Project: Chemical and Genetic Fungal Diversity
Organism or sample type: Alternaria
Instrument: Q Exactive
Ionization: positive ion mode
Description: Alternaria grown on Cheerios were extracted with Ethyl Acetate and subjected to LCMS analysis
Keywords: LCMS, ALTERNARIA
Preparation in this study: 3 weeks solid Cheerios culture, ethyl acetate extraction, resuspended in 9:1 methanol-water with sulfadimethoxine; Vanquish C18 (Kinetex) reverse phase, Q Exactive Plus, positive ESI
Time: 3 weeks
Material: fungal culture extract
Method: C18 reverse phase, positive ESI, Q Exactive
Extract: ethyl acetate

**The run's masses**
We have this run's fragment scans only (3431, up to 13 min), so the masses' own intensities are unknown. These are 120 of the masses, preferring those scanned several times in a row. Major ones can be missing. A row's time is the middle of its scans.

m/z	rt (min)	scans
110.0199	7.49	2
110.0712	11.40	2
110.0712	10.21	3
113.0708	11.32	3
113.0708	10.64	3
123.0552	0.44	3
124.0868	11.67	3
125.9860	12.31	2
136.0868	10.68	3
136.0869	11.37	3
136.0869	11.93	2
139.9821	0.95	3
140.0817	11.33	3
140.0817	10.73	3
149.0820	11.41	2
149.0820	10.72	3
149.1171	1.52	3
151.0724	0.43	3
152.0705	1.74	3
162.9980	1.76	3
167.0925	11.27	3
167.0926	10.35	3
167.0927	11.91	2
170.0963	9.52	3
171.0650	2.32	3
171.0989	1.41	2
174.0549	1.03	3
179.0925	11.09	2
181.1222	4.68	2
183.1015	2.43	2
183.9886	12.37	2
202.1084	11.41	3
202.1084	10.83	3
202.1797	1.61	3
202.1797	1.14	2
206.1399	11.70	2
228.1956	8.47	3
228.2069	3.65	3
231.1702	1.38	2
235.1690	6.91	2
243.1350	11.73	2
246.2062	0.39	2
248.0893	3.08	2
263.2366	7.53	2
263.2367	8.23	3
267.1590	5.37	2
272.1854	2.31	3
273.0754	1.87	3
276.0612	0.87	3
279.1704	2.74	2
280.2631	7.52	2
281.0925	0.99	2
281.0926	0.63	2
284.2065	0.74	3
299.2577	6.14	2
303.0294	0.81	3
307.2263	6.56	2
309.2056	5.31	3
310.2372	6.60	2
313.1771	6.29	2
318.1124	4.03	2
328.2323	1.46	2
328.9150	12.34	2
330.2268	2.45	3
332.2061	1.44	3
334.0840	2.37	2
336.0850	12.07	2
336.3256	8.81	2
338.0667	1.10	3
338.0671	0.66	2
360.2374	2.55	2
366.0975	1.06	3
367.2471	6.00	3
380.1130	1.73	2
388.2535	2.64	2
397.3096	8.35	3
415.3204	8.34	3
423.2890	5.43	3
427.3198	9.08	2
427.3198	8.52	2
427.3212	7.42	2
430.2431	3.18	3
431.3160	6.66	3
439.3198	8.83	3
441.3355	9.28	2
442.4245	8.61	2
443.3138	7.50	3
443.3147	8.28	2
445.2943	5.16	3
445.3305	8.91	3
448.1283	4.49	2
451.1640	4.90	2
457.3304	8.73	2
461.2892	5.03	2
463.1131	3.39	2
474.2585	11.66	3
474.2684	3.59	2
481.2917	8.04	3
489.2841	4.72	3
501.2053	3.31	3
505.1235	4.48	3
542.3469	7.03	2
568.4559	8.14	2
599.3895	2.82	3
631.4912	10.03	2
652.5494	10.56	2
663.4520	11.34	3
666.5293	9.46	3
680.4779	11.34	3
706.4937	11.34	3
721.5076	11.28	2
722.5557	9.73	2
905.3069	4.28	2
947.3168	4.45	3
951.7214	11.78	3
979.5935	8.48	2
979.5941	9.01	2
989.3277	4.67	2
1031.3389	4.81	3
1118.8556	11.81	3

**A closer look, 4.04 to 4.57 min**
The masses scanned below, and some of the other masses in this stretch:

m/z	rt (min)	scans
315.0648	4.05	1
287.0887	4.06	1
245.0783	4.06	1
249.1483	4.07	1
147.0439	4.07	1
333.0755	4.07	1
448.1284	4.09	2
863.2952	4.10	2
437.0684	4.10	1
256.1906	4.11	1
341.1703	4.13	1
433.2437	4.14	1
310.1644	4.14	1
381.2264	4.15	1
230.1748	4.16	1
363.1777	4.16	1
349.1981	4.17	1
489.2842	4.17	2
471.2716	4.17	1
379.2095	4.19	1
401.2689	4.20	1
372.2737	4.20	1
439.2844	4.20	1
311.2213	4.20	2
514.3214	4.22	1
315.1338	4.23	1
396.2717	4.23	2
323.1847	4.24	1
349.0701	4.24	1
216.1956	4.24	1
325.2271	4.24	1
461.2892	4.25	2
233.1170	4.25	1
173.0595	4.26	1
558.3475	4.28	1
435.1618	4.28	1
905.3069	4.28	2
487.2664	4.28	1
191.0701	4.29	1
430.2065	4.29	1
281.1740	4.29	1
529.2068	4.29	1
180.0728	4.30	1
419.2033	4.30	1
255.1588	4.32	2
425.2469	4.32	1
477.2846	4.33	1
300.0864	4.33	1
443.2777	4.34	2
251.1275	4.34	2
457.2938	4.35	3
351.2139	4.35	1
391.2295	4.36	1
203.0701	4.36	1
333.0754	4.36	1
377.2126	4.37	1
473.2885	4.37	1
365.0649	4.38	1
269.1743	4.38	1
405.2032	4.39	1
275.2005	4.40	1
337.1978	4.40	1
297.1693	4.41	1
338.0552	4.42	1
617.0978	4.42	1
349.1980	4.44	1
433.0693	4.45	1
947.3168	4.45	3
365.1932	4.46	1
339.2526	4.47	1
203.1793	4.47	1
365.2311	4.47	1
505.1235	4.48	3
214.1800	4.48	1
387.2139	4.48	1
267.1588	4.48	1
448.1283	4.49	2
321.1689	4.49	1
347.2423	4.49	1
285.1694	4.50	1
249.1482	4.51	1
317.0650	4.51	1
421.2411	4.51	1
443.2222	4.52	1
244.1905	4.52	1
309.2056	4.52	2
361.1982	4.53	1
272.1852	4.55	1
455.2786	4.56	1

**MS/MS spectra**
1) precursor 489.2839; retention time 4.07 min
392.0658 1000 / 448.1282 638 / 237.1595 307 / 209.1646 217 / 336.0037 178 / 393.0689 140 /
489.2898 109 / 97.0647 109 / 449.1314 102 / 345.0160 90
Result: Ion formula C28H41O7+; adduct and structure open. A better scan would help confirm this. Some main peaks are unassigned, so the spectrum may be mixed.

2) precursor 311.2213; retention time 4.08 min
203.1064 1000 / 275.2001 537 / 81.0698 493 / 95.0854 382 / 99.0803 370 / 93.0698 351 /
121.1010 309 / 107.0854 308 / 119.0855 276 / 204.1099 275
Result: Ion formula C18H31O4+; adduct and structure open.
Assigned peaks: 81.0698 C6H9+ | 93.0698 C7H9+ | 95.0854 C7H11+ | 99.0803 C6H11O+ | 107.0854 C8H11+ | 119.0855 C9H11+ loss of C9H20O4 | 275.2001 C18H27O2+ loss of 2 H2O

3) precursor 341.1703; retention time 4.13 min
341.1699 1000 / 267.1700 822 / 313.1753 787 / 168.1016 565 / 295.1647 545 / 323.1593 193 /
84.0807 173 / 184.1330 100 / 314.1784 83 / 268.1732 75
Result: Likely formula C16H24N2O6 ([M+H]+, ion C16H25N2O6+).
Assigned peaks: 84.0807 C5H10N+ | 168.1016 C9H14NO2+ loss of C7H11NO4 | 184.1330 C10H18NO2+ loss of C6H7NO4 | 267.1700 C14H23N2O3+ loss of C2H2O3 | 295.1647 C15H23N2O4+ loss of CH2O2 | 313.1753 C15H25N2O5+ loss of CO | 323.1593 C16H23N2O5+ loss of H2O | 341.1699 C16H25N2O6+ precursor

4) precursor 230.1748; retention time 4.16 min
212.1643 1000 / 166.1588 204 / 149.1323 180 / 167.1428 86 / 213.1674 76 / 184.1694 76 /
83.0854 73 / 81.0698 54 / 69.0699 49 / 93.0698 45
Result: Likely formula C12H23NO3 ([M+H]+, ion C12H24NO3+).
Assigned peaks: 69.0699 C5H9+ loss of C7H15NO3 | 81.0698 C6H9+ loss of C6H15NO3 | 83.0854 C6H11+ loss of C6H13NO3 | 93.0698 C7H9+ | 149.1323 C11H17+ | 166.1588 C11H20N+ loss of CH2O2 + H2O | 167.1428 C11H19O+ loss of CH5NO2 | 184.1694 C11H22NO+ loss of CH2O2 | 212.1643 C12H22NO2+ loss of H2O
Structure candidates for C12H23NO3 [M+H]+, most likely first: 12-amino-12-oxododecanoic acid, NC(=O)CCCCCCCCCCC(=O)O (in silico): 21% | not listed: 79%

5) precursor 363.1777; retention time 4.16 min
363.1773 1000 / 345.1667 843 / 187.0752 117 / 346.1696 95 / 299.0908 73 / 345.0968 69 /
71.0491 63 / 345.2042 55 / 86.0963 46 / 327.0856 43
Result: Likely formula C18H28O6 ([M+Na]+, ion C18H28NaO6+).
Assigned peaks: 71.0491 C4H7O+ | 187.0752 C12H11O2+ | 345.1667 C18H26NaO5+ loss of H2O | 363.1773 C18H28NaO6+ precursor

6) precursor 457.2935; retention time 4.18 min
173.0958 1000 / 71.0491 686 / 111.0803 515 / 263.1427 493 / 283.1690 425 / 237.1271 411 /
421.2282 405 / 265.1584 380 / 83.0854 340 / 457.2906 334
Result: Ion formula C28H41O5+; adduct and structure open.
Assigned peaks: 71.0491 C4H7O+ | 83.0854 C6H11+ | 111.0803 C7H11O+ | 173.0958 C12H13O+ | 237.1271 C17H17O+ | 265.1584 C19H21O+ loss of C9H20O4 | 283.1690 C19H23O2+ loss of C9H18O3 | 457.2906 C28H41O5+ precursor

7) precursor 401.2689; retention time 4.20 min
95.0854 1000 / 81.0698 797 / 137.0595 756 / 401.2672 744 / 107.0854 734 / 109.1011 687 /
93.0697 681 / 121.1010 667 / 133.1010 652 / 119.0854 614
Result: Ion formula C25H37O4+; adduct and structure open.
Assigned peaks: 81.0698 C6H9+ | 93.0697 C7H9+ | 95.0854 C7H11+ | 107.0854 C8H11+ | 109.1011 C8H13+ | 119.0854 C9H11+ | 133.1010 C10H13+ | 137.0595 C8H9O2+ | 401.2672 C25H37O4+ precursor

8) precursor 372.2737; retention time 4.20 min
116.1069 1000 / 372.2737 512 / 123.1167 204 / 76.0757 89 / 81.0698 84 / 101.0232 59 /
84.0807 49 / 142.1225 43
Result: Likely formula C20H37NO5 ([M+H]+, ion C20H38NO5+).
Assigned peaks: 76.0757 C3H10NO+ | 81.0698 C6H9+ | 84.0807 C5H10N+ | 101.0232 C4H5O3+ | 116.1069 C6H14NO+ | 142.1225 C8H16NO+ | 372.2737 C20H38NO5+ precursor
Structure candidates for C20H37NO5 [M+H]+, most likely first: CCOC(=O)CCCCC(=O)OC1CC(C)(C)N(CCOC)C(C)(C)C1 (in silico): 13% | not listed: 87%

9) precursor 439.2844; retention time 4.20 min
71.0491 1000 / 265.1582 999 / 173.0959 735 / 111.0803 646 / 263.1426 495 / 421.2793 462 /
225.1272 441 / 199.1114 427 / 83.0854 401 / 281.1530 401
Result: Candidate ion formulas, none certain: C28H39O4+ 0.62. Assuming C28H39O4+: fragment formulas: 281.1530 C19H21O2+, 265.1582 C19H21O+, 263.1426 C19H19O+, 225.1272 C16H17O+, 199.1114 C14H15O+, 173.0959 C12H13O+, 111.0803 C7H11O+, 83.0854 C6H11+, 71.0491 C4H7O+. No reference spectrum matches.

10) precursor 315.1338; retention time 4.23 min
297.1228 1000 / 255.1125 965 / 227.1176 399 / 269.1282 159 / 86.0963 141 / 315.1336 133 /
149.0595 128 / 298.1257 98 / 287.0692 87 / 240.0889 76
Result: Likely formula C17H18N2O4 ([M+H]+, ion C17H19N2O4+).
Assigned peaks: 86.0963 C5H12N+ | 149.0595 C9H9O2+ loss of C8H10N2O2 | 227.1176 C14H15N2O+ loss of C3H4O3 | 255.1125 C15H15N2O2+ loss of C2H4O2 | 269.1282 C16H17N2O2+ loss of CH2O2 | 297.1228 C17H17N2O3+ loss of H2O | 315.1336 C17H19N2O4+ precursor

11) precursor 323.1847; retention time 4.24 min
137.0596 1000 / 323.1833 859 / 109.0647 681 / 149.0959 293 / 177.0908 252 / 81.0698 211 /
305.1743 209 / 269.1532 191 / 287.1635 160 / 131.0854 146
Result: Ion formula C18H27O5+; adduct and structure open.
Assigned peaks: 81.0698 C6H9+ | 109.0647 C7H9O+ | 131.0854 C10H11+ loss of C8H16O5 | 137.0596 C8H9O2+ loss of C10H18O3 | 149.0959 C10H13O+ loss of C8H14O4 | 177.0908 C11H13O2+ loss of C7H14O3 | 269.1532 C18H21O2+ loss of 3 H2O | 287.1635 C18H23O3+ loss of 2 H2O | 305.1743 C18H25O4+ loss of H2O | 323.1833 C18H27O5+ precursor

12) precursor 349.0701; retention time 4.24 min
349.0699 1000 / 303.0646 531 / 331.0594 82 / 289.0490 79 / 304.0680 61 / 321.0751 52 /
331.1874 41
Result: Likely formula C20H12O6 ([M+H]+, ion C20H13O6+).
Assigned peaks: 303.0646 C19H11O4+ loss of CH2O2 | 321.0751 C19H13O5+ loss of CO | 331.0594 C20H11O5+ loss of H2O | 349.0699 C20H13O6+ precursor
Structure candidates for C20H12O6 [M+H]+, most likely first: O=c1ccc2c3c4c(c(O)cc3c3ccc(O)c1c3-2)C(O)C1OC1C=4O: 18% | Daldinone B, O=C1C(O)c2c(O)cc3c(c2C2OC12)-c1ccc(O)c2c(O)ccc-3c12: 4% | Altertoxin III, O=C1c2c(O)ccc3c2C(c2ccc(O)c4c2C3C2OC2C4=O)C2OC12: 4% | O=C1c2c(O)ccc3c2C(C2OC12)C1c2c-3ccc(O)c2C(=O)C2OC21 (in silico): 4% | not listed: 70%

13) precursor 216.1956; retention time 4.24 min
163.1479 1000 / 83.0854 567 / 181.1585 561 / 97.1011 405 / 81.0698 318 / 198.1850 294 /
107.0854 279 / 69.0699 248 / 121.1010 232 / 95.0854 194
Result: Ion formula C12H26NO2+; adduct and structure open. Likely class: Fatty Acyls.
Assigned peaks: 69.0699 C5H9+ loss of C7H17NO2 | 81.0698 C6H9+ | 83.0854 C6H11+ loss of C6H15NO2 | 95.0854 C7H11+ | 97.1011 C7H13+ loss of C5H13NO2 | 107.0854 C8H11+ | 163.1479 C12H19+ loss of 2 H2O + NH3 | 181.1585 C12H21O+ loss of H2O + NH3 | 198.1850 C12H24NO+ loss of H2O

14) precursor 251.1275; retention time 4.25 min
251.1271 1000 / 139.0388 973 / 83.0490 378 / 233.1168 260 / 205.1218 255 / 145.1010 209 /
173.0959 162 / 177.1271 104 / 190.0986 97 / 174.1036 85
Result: Likely formula C14H18O4 ([M+H]+, ion C14H19O4+).
Assigned peaks: 83.0490 C5H7O+ loss of C9H12O3 | 139.0388 C7H7O3+ loss of C7H12O | 145.1010 C11H13+ loss of C3H6O4 | 173.0959 C12H13O+ loss of C2H6O3 | 177.1271 C12H17O+ loss of C2H2O3 | 205.1218 C13H17O2+ loss of CH2O2 | 233.1168 C14H17O3+ loss of H2O | 251.1271 C14H19O4+ precursor

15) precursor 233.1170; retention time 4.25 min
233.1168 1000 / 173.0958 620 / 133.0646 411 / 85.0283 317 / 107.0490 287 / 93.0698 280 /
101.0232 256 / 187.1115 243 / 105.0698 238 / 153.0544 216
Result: Ion formula C14H17O3+; adduct and structure open.
Assigned peaks: 85.0283 C4H5O2+ loss of C10H12O | 93.0698 C7H9+ loss of C7H8O3 | 101.0232 C4H5O3+ loss of C10H12 | 105.0698 C8H9+ loss of C6H8O3 | 107.0490 C7H7O+ loss of C7H10O2 | 133.0646 C9H9O+ loss of C5H8O2 | 153.0544 C8H9O3+ loss of C6H8 | 173.0958 C12H13O+ loss of C2H4O2 | 187.1115 C13H15O+ loss of CH2O2 | 233.1168 C14H17O3+ precursor

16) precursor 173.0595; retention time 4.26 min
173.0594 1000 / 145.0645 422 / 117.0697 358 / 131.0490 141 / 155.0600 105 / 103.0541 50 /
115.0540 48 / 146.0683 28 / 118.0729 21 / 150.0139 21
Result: Ion formula C11H9O2+; adduct and structure open.
Assigned peaks: 103.0541 C8H7+ loss of C3H2O2 | 115.0540 C9H7+ loss of C2H2O2 | 117.0697 C9H9+ loss of C2O2 | 131.0490 C9H7O+ loss of C2H2O | 145.0645 C10H9O+ loss of CO | 173.0594 C11H9O2+ precursor

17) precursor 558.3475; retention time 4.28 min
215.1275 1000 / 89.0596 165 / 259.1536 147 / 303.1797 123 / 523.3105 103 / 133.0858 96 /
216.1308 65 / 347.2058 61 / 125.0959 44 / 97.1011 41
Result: Likely formula C25H48O12 ([M+NH4]+, ion C25H52NO12+).
Assigned peaks: 89.0596 C4H9O2+ | 97.1011 C7H13+ | 125.0959 C8H13O+ | 133.0858 C6H13O3+ | 215.1275 C11H19O4+ | 259.1536 C13H23O5+ | 303.1797 C15H27O6+ | 523.3105 C25H47O11+ loss of H2O + NH3
Structure candidates for C25H48O12 [M+NH4]+, most likely first: O=C(O)CCCCCCCC(=O)OCCOCCOCCOCCOCCOCCOCCOCCO (in silico): 13% | O=C(CCCCCCCC(=O)OCCOCCOCCOCCO)OCCOCCOCCOCCO (in silico): 9% | not listed: 78%

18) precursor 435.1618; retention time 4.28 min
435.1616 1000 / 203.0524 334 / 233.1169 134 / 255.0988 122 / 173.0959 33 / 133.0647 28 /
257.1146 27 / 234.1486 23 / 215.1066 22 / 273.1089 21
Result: Likely formula C20H28O9 ([M+Na]+, ion C20H28NaO9+).
Assigned peaks: 133.0647 C9H9O+ | 173.0959 C12H13O+ | 203.0524 C6H12NaO6+ | 215.1066 C14H15O2+ | 233.1169 C14H17O3+ | 255.0988 C14H16NaO3+ loss of C6H12O6 | 257.1146 C14H18NaO3+ loss of C6H10O6 | 273.1089 C14H18NaO4+ loss of C6H10O5 | 435.1616 C20H28NaO9+ precursor

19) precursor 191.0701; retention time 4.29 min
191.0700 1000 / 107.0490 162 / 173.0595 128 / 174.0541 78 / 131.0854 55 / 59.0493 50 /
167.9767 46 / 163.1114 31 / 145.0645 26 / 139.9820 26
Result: Ion formula C11H11O3+; adduct and structure open. Possibly formed in the source.
Assigned peaks: 59.0493 C3H7O+ loss of C8H4O2 | 107.0490 C7H7O+ loss of C4H4O2 | 145.0645 C10H9O+ loss of CH2O2 | 173.0595 C11H9O2+ loss of H2O | 191.0700 C11H11O3+ precursor

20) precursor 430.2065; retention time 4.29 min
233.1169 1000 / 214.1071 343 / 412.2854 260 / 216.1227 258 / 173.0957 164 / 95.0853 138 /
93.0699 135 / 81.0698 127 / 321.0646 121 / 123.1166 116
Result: Elutes with scan 18, and together they fit one molecule, C20H28O9, as [M+Na]+ there and [M+NH4]+ here. So this ion is probably C20H32NO9+.
Assigned peaks: 81.0698 C6H9+ | 93.0699 C7H9+ | 95.0853 C7H11+ | 173.0957 C12H13O+ | 214.1071 C10H16NO4+ | 216.1227 C10H18NO4+ | 233.1169 C14H17O3+ loss of C6H15NO6

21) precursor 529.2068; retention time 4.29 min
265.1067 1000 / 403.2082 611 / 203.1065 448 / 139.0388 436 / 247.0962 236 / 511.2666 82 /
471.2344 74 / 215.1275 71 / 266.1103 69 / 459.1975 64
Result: Ion formula C28H33O10+; adduct and structure open.
Assigned peaks: 139.0388 C7H7O3+ | 203.1065 C13H15O2+ | 215.1275 C11H19O4+ | 247.0962 C14H15O4+ | 265.1067 C14H17O5+

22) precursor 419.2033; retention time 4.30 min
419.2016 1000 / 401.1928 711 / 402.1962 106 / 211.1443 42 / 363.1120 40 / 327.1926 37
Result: Likely formula C21H32O7 ([M+Na]+, ion C21H32NaO7+).
Assigned peaks: 327.1926 C19H28NaO3+ loss of C2H4O4 | 401.1928 C21H30NaO6+ loss of H2O | 419.2016 C21H32NaO7+ precursor

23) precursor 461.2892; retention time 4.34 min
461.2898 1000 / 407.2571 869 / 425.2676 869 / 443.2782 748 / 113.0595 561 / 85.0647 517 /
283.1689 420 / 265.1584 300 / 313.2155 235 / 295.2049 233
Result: Ion formula C27H41O6+; adduct and structure open.
Assigned peaks: 85.0647 C5H9O+ | 113.0595 C6H9O2+ | 283.1689 C19H23O2+ loss of C8H18O4 | 295.2049 C21H27O+ loss of C6H14O5 | 313.2155 C21H29O2+ loss of C6H12O4 | 407.2571 C27H35O3+ loss of 3 H2O | 425.2676 C27H37O4+ loss of 2 H2O | 443.2782 C27H39O5+ loss of H2O | 461.2898 C27H41O6+ precursor

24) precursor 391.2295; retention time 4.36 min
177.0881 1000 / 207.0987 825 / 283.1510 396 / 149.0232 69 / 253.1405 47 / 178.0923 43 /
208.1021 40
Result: Putatively Hexa(methoxymethyl)melamine (C15H30N6O6, [M+H]+): COCN(COC)c1nc(N(COC)COC)nc(N(COC)COC)n1.
Assigned peaks: 177.0881 C7H9N6+ | 207.0987 C8H11N6O+

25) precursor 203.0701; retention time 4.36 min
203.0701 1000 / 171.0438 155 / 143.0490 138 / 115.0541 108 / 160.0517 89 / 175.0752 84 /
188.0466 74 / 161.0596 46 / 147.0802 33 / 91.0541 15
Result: Ion formula C12H11O3+; adduct and structure open.
Assigned peaks: 91.0541 C7H7+ loss of C5H4O3 | 115.0541 C9H7+ loss of C3H4O3 | 143.0490 C10H7O+ loss of C2H4O2 | 147.0802 C10H11O+ loss of C2O2 | 160.0517 C10H8O2+• | 161.0596 C10H9O2+ loss of C2H2O | 171.0438 C11H7O2+ loss of CH4O | 175.0752 C11H11O2+ loss of CO | 188.0466 C11H8O3+• | 203.0701 C12H11O3+ precursor

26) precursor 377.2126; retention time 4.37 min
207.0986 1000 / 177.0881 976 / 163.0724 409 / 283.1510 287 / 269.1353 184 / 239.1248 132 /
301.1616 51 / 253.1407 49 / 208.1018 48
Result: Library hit: COCN(CO)c1nc(N(COC)COC)nc(N(COC)COC)n1; C14H28N6O6; [M+H]+.
Assigned peaks: 163.0724 C6H7N6+ | 177.0881 C7H9N6+ | 207.0986 C8H11N6O+ | 283.1510 C11H19N6O3+ | 301.1616 C11H21N6O4+ loss of C3H8O2

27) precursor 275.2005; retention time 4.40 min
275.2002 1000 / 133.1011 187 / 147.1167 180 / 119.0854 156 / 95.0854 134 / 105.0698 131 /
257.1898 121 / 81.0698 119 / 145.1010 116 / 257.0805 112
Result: Ion formula C18H27O2+; adduct and structure open. Likely class: Fatty Acyls.
Assigned peaks: 81.0698 C6H9+ loss of C12H18O2 | 95.0854 C7H11+ loss of C11H16O2 | 105.0698 C8H9+ loss of C10H18O2 | 119.0854 C9H11+ loss of C9H16O2 | 133.1011 C10H13+ loss of C8H14O2 | 145.1010 C11H13+ loss of C7H14O2 | 147.1167 C11H15+ loss of C7H12O2 | 257.1898 C18H25O+ loss of H2O | 275.2002 C18H27O2+ precursor

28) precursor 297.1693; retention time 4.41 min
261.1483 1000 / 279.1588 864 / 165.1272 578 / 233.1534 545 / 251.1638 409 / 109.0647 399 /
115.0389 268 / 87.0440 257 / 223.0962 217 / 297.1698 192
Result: Ion formula C16H25O5+; adduct and structure open.
Assigned peaks: 87.0440 C4H7O2+ | 109.0647 C7H9O+ loss of C9H16O4 | 115.0389 C5H7O3+ loss of C11H18O2 | 165.1272 C11H17O+ loss of C5H8O4 | 223.0962 C12H15O4+ loss of C4H10O | 233.1534 C15H21O2+ loss of CH2O2 + H2O | 251.1638 C15H23O3+ loss of CH2O2 | 261.1483 C16H21O3+ loss of 2 H2O | 279.1588 C16H23O4+ loss of H2O | 297.1698 C16H25O5+ precursor

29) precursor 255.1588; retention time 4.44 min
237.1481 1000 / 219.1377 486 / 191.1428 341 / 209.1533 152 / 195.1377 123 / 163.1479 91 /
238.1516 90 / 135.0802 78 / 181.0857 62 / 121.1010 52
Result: Likely formula C14H22O4 ([M+H]+, ion C14H23O4+).
Assigned peaks: 135.0802 C9H11O+ loss of C5H12O3 | 163.1479 C12H19+ loss of C2H4O4 | 181.0857 C10H13O3+ loss of C4H10O | 191.1428 C13H19O+ loss of CH2O2 + H2O | 195.1377 C12H19O2+ loss of C2H4O2 | 209.1533 C13H21O2+ loss of CH2O2 | 219.1377 C14H19O2+ loss of 2 H2O | 237.1481 C14H21O3+ loss of H2O

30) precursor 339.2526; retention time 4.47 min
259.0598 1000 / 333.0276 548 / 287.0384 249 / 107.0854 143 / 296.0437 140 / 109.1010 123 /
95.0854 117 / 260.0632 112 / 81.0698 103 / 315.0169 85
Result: Best ion formula, uncertain: C20H35O4+. Some main peaks are unassigned, so the spectrum may be mixed.

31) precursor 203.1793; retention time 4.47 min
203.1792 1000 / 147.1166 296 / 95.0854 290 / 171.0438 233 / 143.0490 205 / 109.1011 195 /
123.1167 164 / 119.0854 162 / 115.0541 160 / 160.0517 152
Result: Ion formula C15H23+; adduct and structure open.
Assigned peaks: 95.0854 C7H11+ loss of C8H12 | 109.1011 C8H13+ loss of C7H10 | 119.0854 C9H11+ loss of C6H12 | 147.1166 C11H15+ loss of C4H8 | 203.1792 C15H23+ precursor

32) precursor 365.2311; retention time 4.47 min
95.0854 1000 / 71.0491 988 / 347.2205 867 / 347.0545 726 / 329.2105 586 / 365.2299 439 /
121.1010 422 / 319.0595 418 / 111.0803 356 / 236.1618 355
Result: Best ion formula, uncertain: C21H33O5+.
Assigned peaks: 71.0491 C4H7O+ | 95.0854 C7H11+ | 111.0803 C7H11O+ | 329.2105 C21H29O3+ loss of 2 H2O | 347.2205 C21H31O4+ loss of H2O | 365.2299 C21H33O5+ precursor

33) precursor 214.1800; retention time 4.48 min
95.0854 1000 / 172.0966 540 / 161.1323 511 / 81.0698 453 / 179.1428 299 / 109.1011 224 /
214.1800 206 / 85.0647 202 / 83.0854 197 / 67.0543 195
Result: Ion formula C12H24NO2+; adduct and structure open.
Assigned peaks: 67.0543 C5H7+ loss of C7H17NO2 | 81.0698 C6H9+ loss of C6H15NO2 | 83.0854 C6H11+ loss of C6H13NO2 | 85.0647 C5H9O+ loss of C7H15NO | 95.0854 C7H11+ loss of C5H13NO2 | 109.1011 C8H13+ loss of C4H11NO2 | 161.1323 C12H17+ loss of 2 H2O + NH3 | 179.1428 C12H19O+ loss of H2O + NH3 | 214.1800 C12H24NO2+ precursor

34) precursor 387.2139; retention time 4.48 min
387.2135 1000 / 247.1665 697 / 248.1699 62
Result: Likely formula C21H32O5 ([M+Na]+, ion C21H32NaO5+).
Assigned peaks: 247.1665 C14H24NaO2+ loss of C7H8O3 | 387.2135 C21H32NaO5+ precursor
Structure candidates for C21H32O5 [M+Na]+, most likely first: Talarolutin B, CC1CC(=O)C2=C(O1)OC1(C)CCC3C(C)(C)C(O)CC(O)C3(C)C1C2: 22% | Tricycloalternarene 6a, CC(CCC(O)C(C)(C)O)C1=CCC2(C)OC3=C(CC12)C(=O)CCC3O: 11% | Tricycloalternarene E, CC(CO)CCCC(C)C1=CCC2(C)OC3=C(CC12O)C(=O)C(O)CC3: 11% | Tricycloalternarene 6b, CC(CCC(O)C(C)(C)O)C1=CCC2(C)OC3=C(CC12)C(=O)C(O)CC3: 8% | not listed: 48%

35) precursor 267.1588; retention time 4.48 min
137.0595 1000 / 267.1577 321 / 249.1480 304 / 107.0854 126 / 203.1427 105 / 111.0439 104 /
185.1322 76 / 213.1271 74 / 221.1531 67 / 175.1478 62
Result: Ion formula C15H23O4+; adduct and structure open.
Assigned peaks: 107.0854 C8H11+ loss of C7H12O4 | 111.0439 C6H7O2+ loss of C9H16O2 | 137.0595 C8H9O2+ loss of C7H14O2 | 175.1478 C13H19+ loss of C2H4O4 | 185.1322 C14H17+ | 203.1427 C14H19O+ loss of CH2O2 + H2O | 213.1271 C15H17O+ loss of 3 H2O | 221.1531 C14H21O2+ loss of CH2O2 | 249.1480 C15H21O3+ loss of H2O | 267.1577 C15H23O4+ precursor

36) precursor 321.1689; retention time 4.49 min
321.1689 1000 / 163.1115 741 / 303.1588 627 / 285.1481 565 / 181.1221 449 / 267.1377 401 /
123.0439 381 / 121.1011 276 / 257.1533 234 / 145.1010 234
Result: Likely formula C18H24O5 ([M+H]+, ion C18H25O5+).
Assigned peaks: 123.0439 C7H7O2+ loss of C11H18O3 | 145.1010 C11H13+ loss of C7H12O5 | 163.1115 C11H15O+ loss of C7H10O4 | 181.1221 C11H17O2+ loss of C7H8O3 | 257.1533 C17H21O2+ loss of CH2O2 + H2O | 267.1377 C18H19O2+ loss of 3 H2O | 285.1481 C18H21O3+ loss of 2 H2O | 303.1588 C18H23O4+ loss of H2O | 321.1689 C18H25O5+ precursor
Structure candidates for C18H24O5 [M+H]+, most likely first: CC12CCC3C(CCC4(O)C(O)C(=O)C=CC34O)C1CCC2=O: 4% | Tricycloalternarene L, CC(CCC(=O)O)C1=CCC2(C)OC3=C(CC12)C(=O)CCC3O: 3% | Tricycloalternarene a, CC(CCC(=O)O)C1=CCC2(C)OC3=C(CC12)C(=O)C(O)CC3: 3% | not listed: 90%

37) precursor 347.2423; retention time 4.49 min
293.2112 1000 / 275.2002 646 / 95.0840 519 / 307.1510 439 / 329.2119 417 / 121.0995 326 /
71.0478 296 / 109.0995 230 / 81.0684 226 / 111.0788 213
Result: Ion formula C18H35O6+; adduct and structure open. A better scan would help confirm this.

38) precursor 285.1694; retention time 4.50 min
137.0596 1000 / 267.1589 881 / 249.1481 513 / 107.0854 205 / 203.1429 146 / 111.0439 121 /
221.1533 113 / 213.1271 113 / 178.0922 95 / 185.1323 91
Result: Ion formula C15H25O5+; adduct and structure open.
Assigned peaks: 107.0854 C8H11+ loss of C7H14O5 | 111.0439 C6H7O2+ loss of C9H18O3 | 137.0596 C8H9O2+ loss of C7H16O3 | 185.1323 C14H17+ | 203.1429 C14H19O+ | 213.1271 C15H17O+ | 221.1533 C14H21O2+ loss of CH2O2 + H2O | 249.1481 C15H21O3+ loss of 2 H2O | 267.1589 C15H23O4+ loss of H2O

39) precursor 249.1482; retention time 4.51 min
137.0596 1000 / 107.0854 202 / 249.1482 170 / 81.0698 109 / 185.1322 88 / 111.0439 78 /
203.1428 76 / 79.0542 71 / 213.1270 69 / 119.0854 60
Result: Ion formula C15H21O3+; adduct and structure open.
Assigned peaks: 79.0542 C6H7+ loss of C9H14O3 | 81.0698 C6H9+ loss of C9H12O3 | 107.0854 C8H11+ loss of C7H10O3 | 111.0439 C6H7O2+ loss of C9H14O | 119.0854 C9H11+ loss of C6H10O3 | 137.0596 C8H9O2+ loss of C7H12O | 185.1322 C14H17+ loss of CH2O2 + H2O | 203.1428 C14H19O+ loss of CH2O2 | 213.1270 C15H17O+ loss of 2 H2O | 249.1482 C15H21O3+ precursor

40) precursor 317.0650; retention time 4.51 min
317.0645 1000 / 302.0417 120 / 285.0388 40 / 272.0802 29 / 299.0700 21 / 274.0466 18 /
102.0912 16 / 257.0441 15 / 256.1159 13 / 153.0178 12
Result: Ion formula C16H13O7+; adduct and structure open. Likely class: Flavonoids.
Assigned peaks: 153.0178 C7H5O4+ loss of C9H8O3 | 257.0441 C14H9O5+ loss of C2H4O2 | 274.0466 C14H10O6+• | 285.0388 C15H9O6+ loss of CH4O | 302.0417 C15H10O7+• | 317.0645 C16H13O7+ precursor

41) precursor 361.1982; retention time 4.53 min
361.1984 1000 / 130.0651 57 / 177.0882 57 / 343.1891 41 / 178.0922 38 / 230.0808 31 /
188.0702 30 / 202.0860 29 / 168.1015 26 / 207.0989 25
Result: Ion formula C19H30NaO5+; adduct and structure open. Another ion of the same compound would help confirm this.
Assigned peaks: 177.0882 C9H14NaO2+ loss of C10H16O3 | 207.0989 C10H16NaO3+ loss of C9H14O2 | 361.1984 C19H30NaO5+ precursor

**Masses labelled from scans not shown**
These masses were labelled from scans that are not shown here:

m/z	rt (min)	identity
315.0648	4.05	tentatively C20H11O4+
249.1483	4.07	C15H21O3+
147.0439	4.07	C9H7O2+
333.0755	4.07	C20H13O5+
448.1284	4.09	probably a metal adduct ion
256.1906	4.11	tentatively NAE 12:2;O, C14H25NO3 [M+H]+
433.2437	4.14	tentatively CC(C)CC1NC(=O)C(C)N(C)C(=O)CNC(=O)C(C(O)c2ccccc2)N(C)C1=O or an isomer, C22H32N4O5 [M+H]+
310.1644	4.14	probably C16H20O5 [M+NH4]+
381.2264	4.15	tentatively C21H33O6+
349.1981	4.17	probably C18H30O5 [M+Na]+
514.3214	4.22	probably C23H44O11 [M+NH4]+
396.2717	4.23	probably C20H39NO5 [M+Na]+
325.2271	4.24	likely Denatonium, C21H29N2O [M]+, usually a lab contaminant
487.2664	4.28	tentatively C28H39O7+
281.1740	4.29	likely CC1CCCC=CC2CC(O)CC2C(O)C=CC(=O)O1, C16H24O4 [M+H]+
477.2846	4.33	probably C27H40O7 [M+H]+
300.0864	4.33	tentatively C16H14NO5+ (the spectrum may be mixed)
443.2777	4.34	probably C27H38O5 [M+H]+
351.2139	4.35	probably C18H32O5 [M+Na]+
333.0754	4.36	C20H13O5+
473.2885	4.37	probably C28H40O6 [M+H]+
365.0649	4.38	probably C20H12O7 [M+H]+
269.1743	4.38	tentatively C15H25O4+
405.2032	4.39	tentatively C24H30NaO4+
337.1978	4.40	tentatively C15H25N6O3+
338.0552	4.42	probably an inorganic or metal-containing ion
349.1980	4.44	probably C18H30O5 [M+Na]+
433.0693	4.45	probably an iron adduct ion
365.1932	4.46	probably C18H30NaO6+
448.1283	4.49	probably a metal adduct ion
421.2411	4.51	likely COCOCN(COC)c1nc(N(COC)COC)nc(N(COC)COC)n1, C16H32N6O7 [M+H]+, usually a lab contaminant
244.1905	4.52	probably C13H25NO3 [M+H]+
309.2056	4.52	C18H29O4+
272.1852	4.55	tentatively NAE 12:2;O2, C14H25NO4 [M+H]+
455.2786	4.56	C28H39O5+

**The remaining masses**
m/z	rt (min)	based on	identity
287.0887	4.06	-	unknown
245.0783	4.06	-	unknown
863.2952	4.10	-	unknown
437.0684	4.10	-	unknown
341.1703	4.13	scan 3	probably C16H24N2O6 [M+H]+
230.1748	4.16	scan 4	probably C12H23NO3 [M+H]+
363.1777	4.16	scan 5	probably C18H28O6 [M+Na]+
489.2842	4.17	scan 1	probably C28H41O7+ (the spectrum may be mixed)
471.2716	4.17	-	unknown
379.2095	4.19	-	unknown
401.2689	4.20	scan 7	C25H37O4+
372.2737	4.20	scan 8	probably C20H37NO5 [M+H]+
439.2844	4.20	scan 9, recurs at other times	unknown (perhaps background, or a peak's tail)
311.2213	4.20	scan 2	C18H31O4+
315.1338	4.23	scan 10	probably C17H18N2O4 [M+H]+
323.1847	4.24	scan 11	C18H27O5+
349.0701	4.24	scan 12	probably C20H12O6 [M+H]+
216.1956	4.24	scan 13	C12H26NO2+
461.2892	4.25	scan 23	C27H41O6+
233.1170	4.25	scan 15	C14H17O3+
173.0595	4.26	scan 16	C11H9O2+
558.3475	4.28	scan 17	probably C25H48O12 [M+NH4]+
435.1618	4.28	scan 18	probably C20H28O9 [M+Na]+
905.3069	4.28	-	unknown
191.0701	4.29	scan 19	C11H11O3+
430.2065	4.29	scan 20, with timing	probably [M+NH4]+ of the molecule that gives 435.1618 (C20H28O9)
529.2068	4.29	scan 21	C28H33O10+
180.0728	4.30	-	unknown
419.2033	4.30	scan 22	probably C21H32O7 [M+Na]+
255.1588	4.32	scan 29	probably C14H22O4 [M+H]+
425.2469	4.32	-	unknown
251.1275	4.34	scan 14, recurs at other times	probably C14H18O4 [M+H]+ (perhaps background, or a peak's tail)
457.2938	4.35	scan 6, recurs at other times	C28H41O5+ (perhaps background, or a peak's tail)
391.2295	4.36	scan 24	putatively Hexa(methoxymethyl)melamine, C15H30N6O6 [M+H]+, usually a lab contaminant
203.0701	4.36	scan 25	C12H11O3+
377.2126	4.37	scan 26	putatively COCN(CO)c1nc(N(COC)COC)nc(N(COC)COC)n1, C14H28N6O6 [M+H]+, usually a lab contaminant
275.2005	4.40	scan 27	C18H27O2+
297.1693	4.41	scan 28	C16H25O5+
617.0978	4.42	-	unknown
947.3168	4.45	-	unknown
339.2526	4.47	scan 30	tentatively C20H35O4+ (the spectrum may be mixed)
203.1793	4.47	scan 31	C15H23+
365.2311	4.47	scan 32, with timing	probably [M+H]+ of the molecule that gives 387.2139 (C21H32O5)
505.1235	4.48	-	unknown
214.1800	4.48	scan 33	C12H24NO2+
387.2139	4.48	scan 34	probably C21H32O5 [M+Na]+
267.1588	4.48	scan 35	C15H23O4+
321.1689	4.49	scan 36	probably C18H24O5 [M+H]+
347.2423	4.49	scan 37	probably C18H35O6+
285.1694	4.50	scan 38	C15H25O5+
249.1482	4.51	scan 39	C15H21O3+
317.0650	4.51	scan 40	C16H13O7+
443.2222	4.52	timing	probably [M+Na]+ of the molecule that gives 421.2411 (likely COCOCN(COC)c1nc(N(COC)COC)nc(N(COC)COC)n1), usually a lab contaminant
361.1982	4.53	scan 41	probably C19H30NaO5+

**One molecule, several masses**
- At 4.28 min, 2 masses probably come from one molecule, C20H28O9: 435.1618 [M+Na]+ and 430.2065 [M+NH4]+.
- At 4.48 min, 2 masses probably come from one molecule, C21H32O5: 387.2139 [M+Na]+ and 365.2311 [M+H]+.
- At 4.51 min, 2 masses probably come from one molecule, likely COCOCN(COC)c1nc(N(COC)COC)nc(N(COC)COC)n1 (C16H32N6O7), usually a lab contaminant: 421.2411 [M+H]+ and 443.2222 [M+Na]+.